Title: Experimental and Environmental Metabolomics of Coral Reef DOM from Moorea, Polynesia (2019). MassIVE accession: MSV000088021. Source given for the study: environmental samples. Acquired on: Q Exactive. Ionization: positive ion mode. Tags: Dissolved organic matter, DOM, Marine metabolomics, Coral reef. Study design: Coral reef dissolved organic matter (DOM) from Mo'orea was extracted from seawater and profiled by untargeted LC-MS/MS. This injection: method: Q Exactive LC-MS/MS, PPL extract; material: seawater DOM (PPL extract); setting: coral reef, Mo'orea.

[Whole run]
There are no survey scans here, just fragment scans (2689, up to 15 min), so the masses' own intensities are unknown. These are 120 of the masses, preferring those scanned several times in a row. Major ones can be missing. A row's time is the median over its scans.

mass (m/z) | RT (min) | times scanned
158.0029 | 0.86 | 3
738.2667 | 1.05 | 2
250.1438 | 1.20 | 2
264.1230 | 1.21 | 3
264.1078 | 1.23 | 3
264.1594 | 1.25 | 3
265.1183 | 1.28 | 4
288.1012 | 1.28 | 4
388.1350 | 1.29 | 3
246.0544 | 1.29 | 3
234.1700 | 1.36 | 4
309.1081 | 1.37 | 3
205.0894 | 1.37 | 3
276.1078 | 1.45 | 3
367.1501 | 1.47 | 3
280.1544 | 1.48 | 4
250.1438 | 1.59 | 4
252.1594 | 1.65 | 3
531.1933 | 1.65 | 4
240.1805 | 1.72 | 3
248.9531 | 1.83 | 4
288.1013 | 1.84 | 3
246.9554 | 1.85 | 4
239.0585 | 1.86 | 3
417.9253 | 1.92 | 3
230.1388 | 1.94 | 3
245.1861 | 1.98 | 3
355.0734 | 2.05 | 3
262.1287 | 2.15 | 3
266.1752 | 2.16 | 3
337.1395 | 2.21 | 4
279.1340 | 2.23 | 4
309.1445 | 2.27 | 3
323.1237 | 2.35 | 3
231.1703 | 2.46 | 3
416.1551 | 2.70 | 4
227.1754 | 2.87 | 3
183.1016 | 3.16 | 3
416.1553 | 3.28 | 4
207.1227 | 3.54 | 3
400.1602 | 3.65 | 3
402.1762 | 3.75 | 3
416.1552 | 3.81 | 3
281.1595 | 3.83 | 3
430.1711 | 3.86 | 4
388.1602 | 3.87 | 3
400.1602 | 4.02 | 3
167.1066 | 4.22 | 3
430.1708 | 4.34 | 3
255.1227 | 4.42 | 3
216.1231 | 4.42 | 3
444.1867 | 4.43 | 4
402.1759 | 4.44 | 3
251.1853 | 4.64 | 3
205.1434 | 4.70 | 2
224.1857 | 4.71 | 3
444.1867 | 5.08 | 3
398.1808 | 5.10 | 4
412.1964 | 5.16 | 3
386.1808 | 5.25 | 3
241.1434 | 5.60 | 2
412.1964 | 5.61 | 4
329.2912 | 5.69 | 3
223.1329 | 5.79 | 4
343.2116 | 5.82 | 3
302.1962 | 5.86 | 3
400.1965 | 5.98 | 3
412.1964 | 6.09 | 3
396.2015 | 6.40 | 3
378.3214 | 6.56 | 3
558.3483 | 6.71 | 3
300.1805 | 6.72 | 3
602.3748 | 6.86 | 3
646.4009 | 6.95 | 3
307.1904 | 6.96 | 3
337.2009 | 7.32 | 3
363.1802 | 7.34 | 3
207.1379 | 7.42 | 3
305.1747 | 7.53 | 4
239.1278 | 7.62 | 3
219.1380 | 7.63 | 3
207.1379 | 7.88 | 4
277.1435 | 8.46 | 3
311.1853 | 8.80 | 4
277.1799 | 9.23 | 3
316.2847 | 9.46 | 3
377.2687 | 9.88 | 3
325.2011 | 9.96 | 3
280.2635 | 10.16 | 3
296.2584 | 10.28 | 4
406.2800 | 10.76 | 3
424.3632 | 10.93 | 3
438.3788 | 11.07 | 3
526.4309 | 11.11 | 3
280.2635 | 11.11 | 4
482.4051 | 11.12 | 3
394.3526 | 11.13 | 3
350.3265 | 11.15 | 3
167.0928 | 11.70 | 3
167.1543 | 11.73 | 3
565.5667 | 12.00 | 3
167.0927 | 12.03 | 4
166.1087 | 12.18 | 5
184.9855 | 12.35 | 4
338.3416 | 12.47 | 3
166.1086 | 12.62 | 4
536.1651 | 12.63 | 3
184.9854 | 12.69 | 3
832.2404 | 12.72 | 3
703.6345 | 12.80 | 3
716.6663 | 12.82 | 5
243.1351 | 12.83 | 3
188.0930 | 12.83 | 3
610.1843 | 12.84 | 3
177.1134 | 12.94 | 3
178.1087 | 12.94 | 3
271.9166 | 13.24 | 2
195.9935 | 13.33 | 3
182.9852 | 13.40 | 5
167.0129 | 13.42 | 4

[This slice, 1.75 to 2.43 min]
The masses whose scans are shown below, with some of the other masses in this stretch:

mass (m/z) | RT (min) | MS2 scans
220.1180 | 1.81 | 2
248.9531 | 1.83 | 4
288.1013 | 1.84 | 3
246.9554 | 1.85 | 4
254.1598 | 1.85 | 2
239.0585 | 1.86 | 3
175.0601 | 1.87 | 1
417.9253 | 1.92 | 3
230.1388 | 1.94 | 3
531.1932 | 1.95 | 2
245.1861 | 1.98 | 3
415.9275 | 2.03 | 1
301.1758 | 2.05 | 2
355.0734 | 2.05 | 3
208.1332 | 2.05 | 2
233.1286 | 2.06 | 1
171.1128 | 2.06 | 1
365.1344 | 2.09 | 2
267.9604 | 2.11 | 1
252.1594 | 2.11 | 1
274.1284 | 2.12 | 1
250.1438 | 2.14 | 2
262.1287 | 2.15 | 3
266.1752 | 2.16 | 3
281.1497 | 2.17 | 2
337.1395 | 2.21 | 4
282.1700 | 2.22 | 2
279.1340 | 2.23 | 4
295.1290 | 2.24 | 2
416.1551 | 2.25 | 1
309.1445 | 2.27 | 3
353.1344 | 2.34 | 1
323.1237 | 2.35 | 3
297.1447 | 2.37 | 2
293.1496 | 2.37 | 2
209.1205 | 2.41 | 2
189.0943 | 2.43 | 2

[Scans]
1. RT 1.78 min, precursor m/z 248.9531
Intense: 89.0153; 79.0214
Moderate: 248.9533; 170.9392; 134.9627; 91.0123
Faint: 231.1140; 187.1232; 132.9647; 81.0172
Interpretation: Tentative formulas, best first: C9H7Cl2O2S+, score 0.11. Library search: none.

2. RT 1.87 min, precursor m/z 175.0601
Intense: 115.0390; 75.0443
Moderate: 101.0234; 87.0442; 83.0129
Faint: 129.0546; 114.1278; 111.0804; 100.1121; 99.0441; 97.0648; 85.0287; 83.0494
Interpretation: The ion is C7H11O5+.
Annotated peaks: 75.0443 = C3H7O2+; 83.0129 = C4H3O2+ (loss of C3H8O3); 87.0442 = C4H7O2+ (loss of C3H4O3); 97.0648 = C6H9O+ (loss of CH2O4); 101.0234 = C4H5O3+ (loss of C3H6O2); 115.0390 = C5H7O3+ (loss of C2H4O2); 129.0546 = C6H9O3+ (loss of CH2O2)

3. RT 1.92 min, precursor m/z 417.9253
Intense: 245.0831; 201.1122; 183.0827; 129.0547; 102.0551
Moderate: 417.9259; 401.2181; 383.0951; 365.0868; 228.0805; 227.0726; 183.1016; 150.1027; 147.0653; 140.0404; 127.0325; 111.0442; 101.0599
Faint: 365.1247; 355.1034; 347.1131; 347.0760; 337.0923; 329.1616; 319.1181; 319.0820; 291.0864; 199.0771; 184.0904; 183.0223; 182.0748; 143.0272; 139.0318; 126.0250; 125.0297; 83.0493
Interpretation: By mass alone: 150.1027 C8H12N3+, 147.0653 C6H11O4+, 129.0547 C6H9O3+, 111.0442 C6H7O2+, 102.0551 C4H8NO2+, 101.0599 C5H9O2+. No confident formula. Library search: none.

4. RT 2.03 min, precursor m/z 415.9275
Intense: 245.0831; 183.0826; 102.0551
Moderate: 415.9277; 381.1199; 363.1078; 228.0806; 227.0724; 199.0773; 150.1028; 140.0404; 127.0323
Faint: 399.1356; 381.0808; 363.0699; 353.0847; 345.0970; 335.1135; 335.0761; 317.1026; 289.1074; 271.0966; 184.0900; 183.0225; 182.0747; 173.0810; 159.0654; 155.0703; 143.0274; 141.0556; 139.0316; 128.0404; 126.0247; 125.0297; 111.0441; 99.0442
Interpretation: By mass alone: 150.1028 C8H12N3+, 102.0551 C4H8NO2+. No confident formula. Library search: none.

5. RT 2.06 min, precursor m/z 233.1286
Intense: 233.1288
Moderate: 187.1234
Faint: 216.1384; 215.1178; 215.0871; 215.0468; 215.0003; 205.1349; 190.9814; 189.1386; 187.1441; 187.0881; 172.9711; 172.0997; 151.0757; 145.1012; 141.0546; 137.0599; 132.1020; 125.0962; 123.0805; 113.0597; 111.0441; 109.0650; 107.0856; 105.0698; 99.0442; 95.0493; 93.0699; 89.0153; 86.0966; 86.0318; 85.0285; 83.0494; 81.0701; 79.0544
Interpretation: Best ion formula, uncertain: C13H17N2O2+.
Annotated peaks: 79.0544 = C6H7+; 81.0701 = C6H9+; 83.0494 = C5H7O+; 85.0285 = C4H5O2+; 86.0966 = C5H12N+; 93.0699 = C7H9+; 95.0493 = C6H7O+; 99.0442 = C5H7O2+; 105.0698 = C8H9+; 107.0856 = C8H11+; 109.0650 = C7H9O+; 111.0441 = C6H7O2+; 113.0597 = C6H9O2+; 123.0805 = C8H11O+; 125.0962 = C8H13O+; 137.0599 = C8H9O2+ (loss of C5H8N2); 145.1012 = C11H13+ (loss of C2H4N2O2); 151.0757 = C9H11O2+ (loss of C4H6N2); 187.1234 = C12H15N2+ (loss of CH2O2); 189.1386 = C12H17N2+ (loss of CO2); 215.1178 = C13H15N2O+ (loss of H2O); 233.1288 = C13H17N2O2+ (precursor)
Chance of each structure for C13H16N2O2 [M+H]+: 0.23 Mofebutazone, CCCCC1C(=O)NN(c2ccccc2)C1=O; 0.04 Pirmagrel, O=C(O)CCCCCc1cccc2cncn12; 0.73 something else

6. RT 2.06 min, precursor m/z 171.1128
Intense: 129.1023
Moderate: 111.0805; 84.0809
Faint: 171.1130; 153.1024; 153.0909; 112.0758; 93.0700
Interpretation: The ion is C8H15N2O2+. Class: Carboxylic acids and derivatives.
Annotated peaks: 84.0809 = C5H10N+ (loss of C3H5NO2); 111.0805 = C7H11O+ (loss of CH4N2O); 129.1023 = C6H13N2O+ (loss of C2H2O); 153.1024 = C8H13N2O+ (loss of H2O); 171.1130 = C8H15N2O2+ (precursor)

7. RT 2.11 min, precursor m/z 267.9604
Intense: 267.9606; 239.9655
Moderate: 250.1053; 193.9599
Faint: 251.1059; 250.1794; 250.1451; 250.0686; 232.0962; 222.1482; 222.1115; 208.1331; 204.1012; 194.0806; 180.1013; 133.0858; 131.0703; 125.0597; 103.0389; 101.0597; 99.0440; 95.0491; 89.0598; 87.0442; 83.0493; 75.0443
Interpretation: Likely formula C10H6BrNO3 ([M+H]+, ion C10H7BrNO3+).
Annotated peaks: 193.9599 = C8H5BrN+ (loss of C2H2O3); 239.9655 = C9H7BrNO2+ (loss of CO); 267.9606 = C10H7BrNO3+ (precursor)

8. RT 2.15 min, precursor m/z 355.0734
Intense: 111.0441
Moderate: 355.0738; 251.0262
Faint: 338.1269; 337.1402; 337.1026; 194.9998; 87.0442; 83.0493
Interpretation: Tentative formulas, best first: C19H16O5P+, score 0.62; C20H16ClO4+, score 0.19. Under C19H16O5P+: fragments: 111.0441 C6H7O2+, 83.0493 C5H7O+. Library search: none.

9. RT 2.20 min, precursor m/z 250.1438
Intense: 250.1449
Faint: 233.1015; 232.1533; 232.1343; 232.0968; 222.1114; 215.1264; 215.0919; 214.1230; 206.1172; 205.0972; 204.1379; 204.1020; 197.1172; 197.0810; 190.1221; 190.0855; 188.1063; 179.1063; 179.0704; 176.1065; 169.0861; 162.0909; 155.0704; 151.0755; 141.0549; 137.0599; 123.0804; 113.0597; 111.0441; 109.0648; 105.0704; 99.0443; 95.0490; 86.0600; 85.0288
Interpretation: The ion is C14H20NO3+.
Annotated peaks: 85.0288 = C4H5O2+; 86.0600 = C4H8NO+; 95.0490 = C6H7O+; 99.0443 = C5H7O2+; 105.0704 = C8H9+; 109.0648 = C7H9O+; 111.0441 = C6H7O2+; 113.0597 = C6H9O2+; 123.0804 = C8H11O+; 137.0599 = C8H9O2+; 141.0549 = C7H9O3+; 151.0755 = C9H11O2+ (loss of C5H9NO); 155.0704 = C8H11O3+ (loss of C6H9N); 162.0909 = C10H12NO+ (loss of C4H8O2); 169.0861 = C9H13O3+ (loss of C5H7N); 176.1065 = C11H14NO+ (loss of C3H6O2); 179.0704 = C10H11O3+ (loss of C4H9N); 179.1063 = C11H15O2+ (loss of C3H5NO); 188.1063 = C12H14NO+ (loss of C2H6O2); 190.0855 = C11H12NO2+ (loss of C3H8O); 190.1221 = C12H16NO+ (loss of C2H4O2); 197.1172 = C11H17O3+ (loss of C3H3N); 204.1020 = C12H14NO2+ (loss of C2H6O); 204.1379 = C13H18NO+ (loss of CH2O2); 206.1172 = C12H16NO2+ (loss of C2H4O); 214.1230 = C14H16NO+ (loss of 2 H2O); 250.1449 = C14H20NO3+ (precursor)

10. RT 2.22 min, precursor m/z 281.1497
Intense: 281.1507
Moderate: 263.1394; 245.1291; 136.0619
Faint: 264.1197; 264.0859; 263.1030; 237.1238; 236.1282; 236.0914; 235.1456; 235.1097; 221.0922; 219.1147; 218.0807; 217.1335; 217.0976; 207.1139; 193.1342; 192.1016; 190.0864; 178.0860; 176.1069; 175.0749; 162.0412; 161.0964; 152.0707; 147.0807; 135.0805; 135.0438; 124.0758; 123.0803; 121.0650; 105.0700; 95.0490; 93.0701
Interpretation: Best ion formula, uncertain: C14H21N2O4+.
Annotated peaks: 93.0701 = C7H9+; 95.0490 = C6H7O+; 105.0700 = C8H9+; 121.0650 = C8H9O+; 123.0803 = C8H11O+; 124.0758 = C7H10NO+; 135.0438 = C8H7O2+; 135.0805 = C9H11O+; 147.0807 = C10H11O+; 152.0707 = C8H10NO2+; 161.0964 = C11H13O+; 175.0749 = C11H11O2+; 176.1069 = C11H14NO+; 178.0860 = C10H12NO2+; 190.0864 = C11H12NO2+ (loss of C3H9NO2); 192.1016 = C11H14NO2+ (loss of C3H7NO2); 193.1342 = C11H17N2O+ (loss of C3H4O3); 217.0976 = C12H13N2O2+; 217.1335 = C13H17N2O+ (loss of CH2O2 + H2O); 218.0807 = C12H12NO3+; 221.0922 = C11H13N2O3+ (loss of C3H8O); 236.0914 = C12H14NO4+ (loss of C2H7N); 236.1282 = C13H18NO3+ (loss of CH3NO); 237.1238 = C12H17N2O3+ (loss of C2H4O); 245.1291 = C14H17N2O2+ (loss of 2 H2O); 263.1394 = C14H19N2O3+ (loss of H2O); 281.1507 = C14H21N2O4+ (precursor)

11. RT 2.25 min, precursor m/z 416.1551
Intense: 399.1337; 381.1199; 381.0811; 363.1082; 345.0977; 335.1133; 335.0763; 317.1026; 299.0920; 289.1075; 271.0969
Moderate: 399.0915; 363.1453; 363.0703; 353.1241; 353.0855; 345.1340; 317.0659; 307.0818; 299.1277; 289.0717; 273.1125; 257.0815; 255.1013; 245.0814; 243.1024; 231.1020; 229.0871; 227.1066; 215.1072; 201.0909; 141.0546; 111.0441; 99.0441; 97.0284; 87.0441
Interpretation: Likely formula C18H22O10 ([M+NH4]+, ion C18H26NO10+).
Annotated peaks: 87.0441 = C4H7O2+; 97.0284 = C5H5O2+; 99.0441 = C5H7O2+; 111.0441 = C6H7O2+; 141.0546 = C7H9O3+; 201.0909 = C13H13O2+; 215.1072 = C14H15O2+; 227.1066 = C15H15O2+; 231.1020 = C14H15O3+; 243.1024 = C15H15O3+; 255.1013 = C16H15O3+; 257.0815 = C15H13O4+; 271.0969 = C16H15O4+; 273.1125 = C16H17O4+; 289.0717 = C15H13O6+; 289.1075 = C16H17O5+; 299.0920 = C17H15O5+; 307.0818 = C15H15O7+; 317.0659 = C16H13O7+; 317.1026 = C17H17O6+; 335.0763 = C16H15O8+; 335.1133 = C17H19O7+; 345.0977 = C18H17O7+; 353.1241 = C17H21O8+ (loss of CH5NO2); 363.1082 = C18H19O8+ (loss of 2 H2O + NH3)

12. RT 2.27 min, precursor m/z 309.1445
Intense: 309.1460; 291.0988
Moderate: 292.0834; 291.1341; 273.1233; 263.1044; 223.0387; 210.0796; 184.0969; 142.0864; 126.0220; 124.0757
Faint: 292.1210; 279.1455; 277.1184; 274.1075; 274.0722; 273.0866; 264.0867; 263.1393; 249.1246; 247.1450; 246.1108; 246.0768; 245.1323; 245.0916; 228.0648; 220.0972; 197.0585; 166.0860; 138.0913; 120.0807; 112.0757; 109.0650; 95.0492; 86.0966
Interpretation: The ion is C15H21N2O5+.
Annotated peaks: 86.0966 = C5H12N+; 95.0492 = C6H7O+; 109.0650 = C7H9O+; 112.0757 = C6H10NO+; 120.0807 = C8H10N+; 124.0757 = C7H10NO+; 138.0913 = C8H12NO+; 142.0864 = C7H12NO2+; 166.0860 = C9H12NO2+; 184.0969 = C9H14NO3+; 210.0796 = C13H10N2O+•; 220.0972 = C12H14NO3+ (loss of C3H7NO2); 228.0648 = C13H10NO3+; 245.0916 = C13H13N2O3+; 246.0768 = C13H12NO4+; 247.1450 = C14H19N2O2+ (loss of CH2O3); 263.1393 = C14H19N2O3+ (loss of CH2O2); 264.0867 = C13H14NO5+ (loss of C2H7N); 273.1233 = C15H17N2O3+ (loss of 2 H2O); 274.1075 = C15H16NO4+ (loss of H2O + NH3); 277.1184 = C14H17N2O4+ (loss of CH4O); 291.1341 = C15H19N2O4+ (loss of H2O); 309.1460 = C15H21N2O5+ (precursor)

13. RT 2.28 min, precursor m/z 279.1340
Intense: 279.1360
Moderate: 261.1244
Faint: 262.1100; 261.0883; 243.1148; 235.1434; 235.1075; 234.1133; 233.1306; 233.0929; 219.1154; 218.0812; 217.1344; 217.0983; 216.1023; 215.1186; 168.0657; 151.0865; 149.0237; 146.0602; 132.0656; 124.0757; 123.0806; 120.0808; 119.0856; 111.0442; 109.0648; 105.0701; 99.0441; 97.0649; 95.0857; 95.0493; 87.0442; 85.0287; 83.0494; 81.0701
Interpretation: Losses from the precursor: H2O to 261.1244, CO2 to 235.1434, CH3NO to 234.1133, CH2O2 + H2O to 215.1186. Tentative formulas, best first: C14H19N2O4+, score 0.86. The first would be C14H18N2O4 as [M+H]+. Under C14H19N2O4+: fragment formulas: 261.1244 C14H17N2O3+, 235.1434 C13H19N2O2+, 235.1075 C12H15N2O3+, 234.1133 C13H16NO3+, 233.0929 C12H13N2O3+, 218.0812 C12H12NO3+, 217.1344 C13H17N2O+, 216.1023 C13H14NO2+, 215.1186 C13H15N2O+, 168.0657 C8H10NO3+, 151.0865 C8H11N2O+, 149.0237 C8H5O3+, 146.0602 C9H8NO+, 132.0656 C5H10NO3+, 124.0757 C7H10NO+, 123.0806 C8H11O+, 120.0808 C8H10N+, 119.0856 C9H11+, 111.0442 C6H7O2+, 109.0648 C7H9O+, 105.0701 C8H9+, 99.0441 C5H7O2+, 97.0649 C6H9O+, 95.0857 C7H11+, 95.0493 C6H7O+, 87.0442 C4H7O2+, 85.0287 C4H5O2+, 83.0494 C5H7O+, 81.0701 C6H9+. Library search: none.

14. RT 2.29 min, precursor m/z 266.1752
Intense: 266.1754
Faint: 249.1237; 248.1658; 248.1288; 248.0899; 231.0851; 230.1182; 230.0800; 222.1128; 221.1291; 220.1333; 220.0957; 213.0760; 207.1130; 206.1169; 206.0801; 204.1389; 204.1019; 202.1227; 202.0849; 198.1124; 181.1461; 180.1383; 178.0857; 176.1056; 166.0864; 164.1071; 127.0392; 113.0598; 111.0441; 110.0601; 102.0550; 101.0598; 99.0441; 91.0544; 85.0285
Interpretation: Best ion formula, uncertain: C15H24NO3+.

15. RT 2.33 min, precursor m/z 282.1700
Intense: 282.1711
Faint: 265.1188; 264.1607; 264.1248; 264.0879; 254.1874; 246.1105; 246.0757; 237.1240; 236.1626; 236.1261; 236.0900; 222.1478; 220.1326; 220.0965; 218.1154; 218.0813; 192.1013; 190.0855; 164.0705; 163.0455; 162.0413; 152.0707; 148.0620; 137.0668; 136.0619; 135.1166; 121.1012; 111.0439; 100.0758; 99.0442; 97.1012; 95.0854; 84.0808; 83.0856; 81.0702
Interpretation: Best ion formula, uncertain: C15H24NO4+. This scan alone may not settle the call.

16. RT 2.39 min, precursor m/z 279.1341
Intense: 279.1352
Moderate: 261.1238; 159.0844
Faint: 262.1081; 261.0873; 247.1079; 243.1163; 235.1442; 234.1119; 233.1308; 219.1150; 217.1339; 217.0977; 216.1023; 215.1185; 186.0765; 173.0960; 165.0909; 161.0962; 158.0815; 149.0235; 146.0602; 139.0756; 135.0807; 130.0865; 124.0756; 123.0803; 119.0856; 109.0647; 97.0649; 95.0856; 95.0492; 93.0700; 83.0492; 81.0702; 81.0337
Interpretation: Best ion formula, uncertain: C14H19N2O4+.
Annotated peaks: 81.0337 = C5H5O+; 81.0702 = C6H9+; 83.0492 = C5H7O+; 93.0700 = C7H9+; 95.0492 = C6H7O+; 95.0856 = C7H11+; 97.0649 = C6H9O+; 109.0647 = C7H9O+; 119.0856 = C9H11+; 123.0803 = C8H11O+; 124.0756 = C7H10NO+; 130.0865 = C6H12NO2+; 135.0807 = C9H11O+; 139.0756 = C8H11O2+; 146.0602 = C9H8NO+; 149.0235 = C8H5O3+; 158.0815 = C7H12NO3+; 161.0962 = C11H13O+; 165.0909 = C10H13O2+; 173.0960 = C12H13O+; 186.0765 = C8H12NO4+ (loss of C6H7N); 215.1185 = C13H15N2O+ (loss of CH2O2 + H2O); 216.1023 = C13H14NO2+ (loss of CH5NO2); 217.0977 = C12H13N2O2+ (loss of C2H6O2); 217.1339 = C13H17N2O+ (loss of CH2O3); 234.1119 = C13H16NO3+ (loss of CH3NO); 235.1442 = C13H19N2O2+ (loss of CO2); 247.1079 = C13H15N2O3+ (loss of CH4O); 261.1238 = C14H17N2O3+ (loss of H2O); 262.1081 = C14H16NO4+ (loss of NH3); 279.1352 = C14H19N2O4+ (precursor)
Chance of each structure for C14H18N2O4 [M+H]+: 0.10 C=CCC1(C(C)C#CC(C)O)C(=O)NC(=O)N(C)C1=O; 0.90 something else

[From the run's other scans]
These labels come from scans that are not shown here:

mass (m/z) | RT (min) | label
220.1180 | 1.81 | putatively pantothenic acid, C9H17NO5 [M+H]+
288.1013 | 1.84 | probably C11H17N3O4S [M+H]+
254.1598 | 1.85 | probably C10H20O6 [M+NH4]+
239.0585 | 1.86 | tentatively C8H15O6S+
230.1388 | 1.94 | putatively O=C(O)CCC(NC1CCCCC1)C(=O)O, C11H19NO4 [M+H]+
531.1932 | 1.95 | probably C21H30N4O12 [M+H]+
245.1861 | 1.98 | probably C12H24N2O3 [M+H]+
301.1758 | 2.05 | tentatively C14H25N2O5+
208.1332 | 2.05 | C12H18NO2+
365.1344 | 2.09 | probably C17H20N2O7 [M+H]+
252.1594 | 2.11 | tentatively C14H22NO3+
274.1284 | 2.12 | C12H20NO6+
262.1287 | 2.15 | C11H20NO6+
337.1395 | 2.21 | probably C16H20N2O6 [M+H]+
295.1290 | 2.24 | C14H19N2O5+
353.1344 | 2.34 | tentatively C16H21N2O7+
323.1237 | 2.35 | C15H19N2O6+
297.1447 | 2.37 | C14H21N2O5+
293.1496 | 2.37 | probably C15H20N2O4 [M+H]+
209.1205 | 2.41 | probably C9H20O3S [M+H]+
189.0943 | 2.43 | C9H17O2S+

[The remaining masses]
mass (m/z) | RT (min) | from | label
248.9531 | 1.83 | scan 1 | no label
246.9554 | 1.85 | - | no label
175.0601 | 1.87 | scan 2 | C7H11O5+
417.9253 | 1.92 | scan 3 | no label
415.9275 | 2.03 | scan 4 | no label
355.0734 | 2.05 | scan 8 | no label
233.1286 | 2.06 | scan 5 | tentatively C13H17N2O2+
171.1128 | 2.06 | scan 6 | C8H15N2O2+
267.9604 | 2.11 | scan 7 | probably C10H6BrNO3 [M+H]+
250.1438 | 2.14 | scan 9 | C14H20NO3+
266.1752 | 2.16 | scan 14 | tentatively C15H24NO3+
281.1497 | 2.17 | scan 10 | tentatively C14H21N2O4+
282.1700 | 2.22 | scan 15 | tentatively C15H24NO4+
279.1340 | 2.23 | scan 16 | tentatively C14H19N2O4+
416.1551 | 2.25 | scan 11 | probably C18H22O10 [M+NH4]+
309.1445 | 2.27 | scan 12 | C15H21N2O5+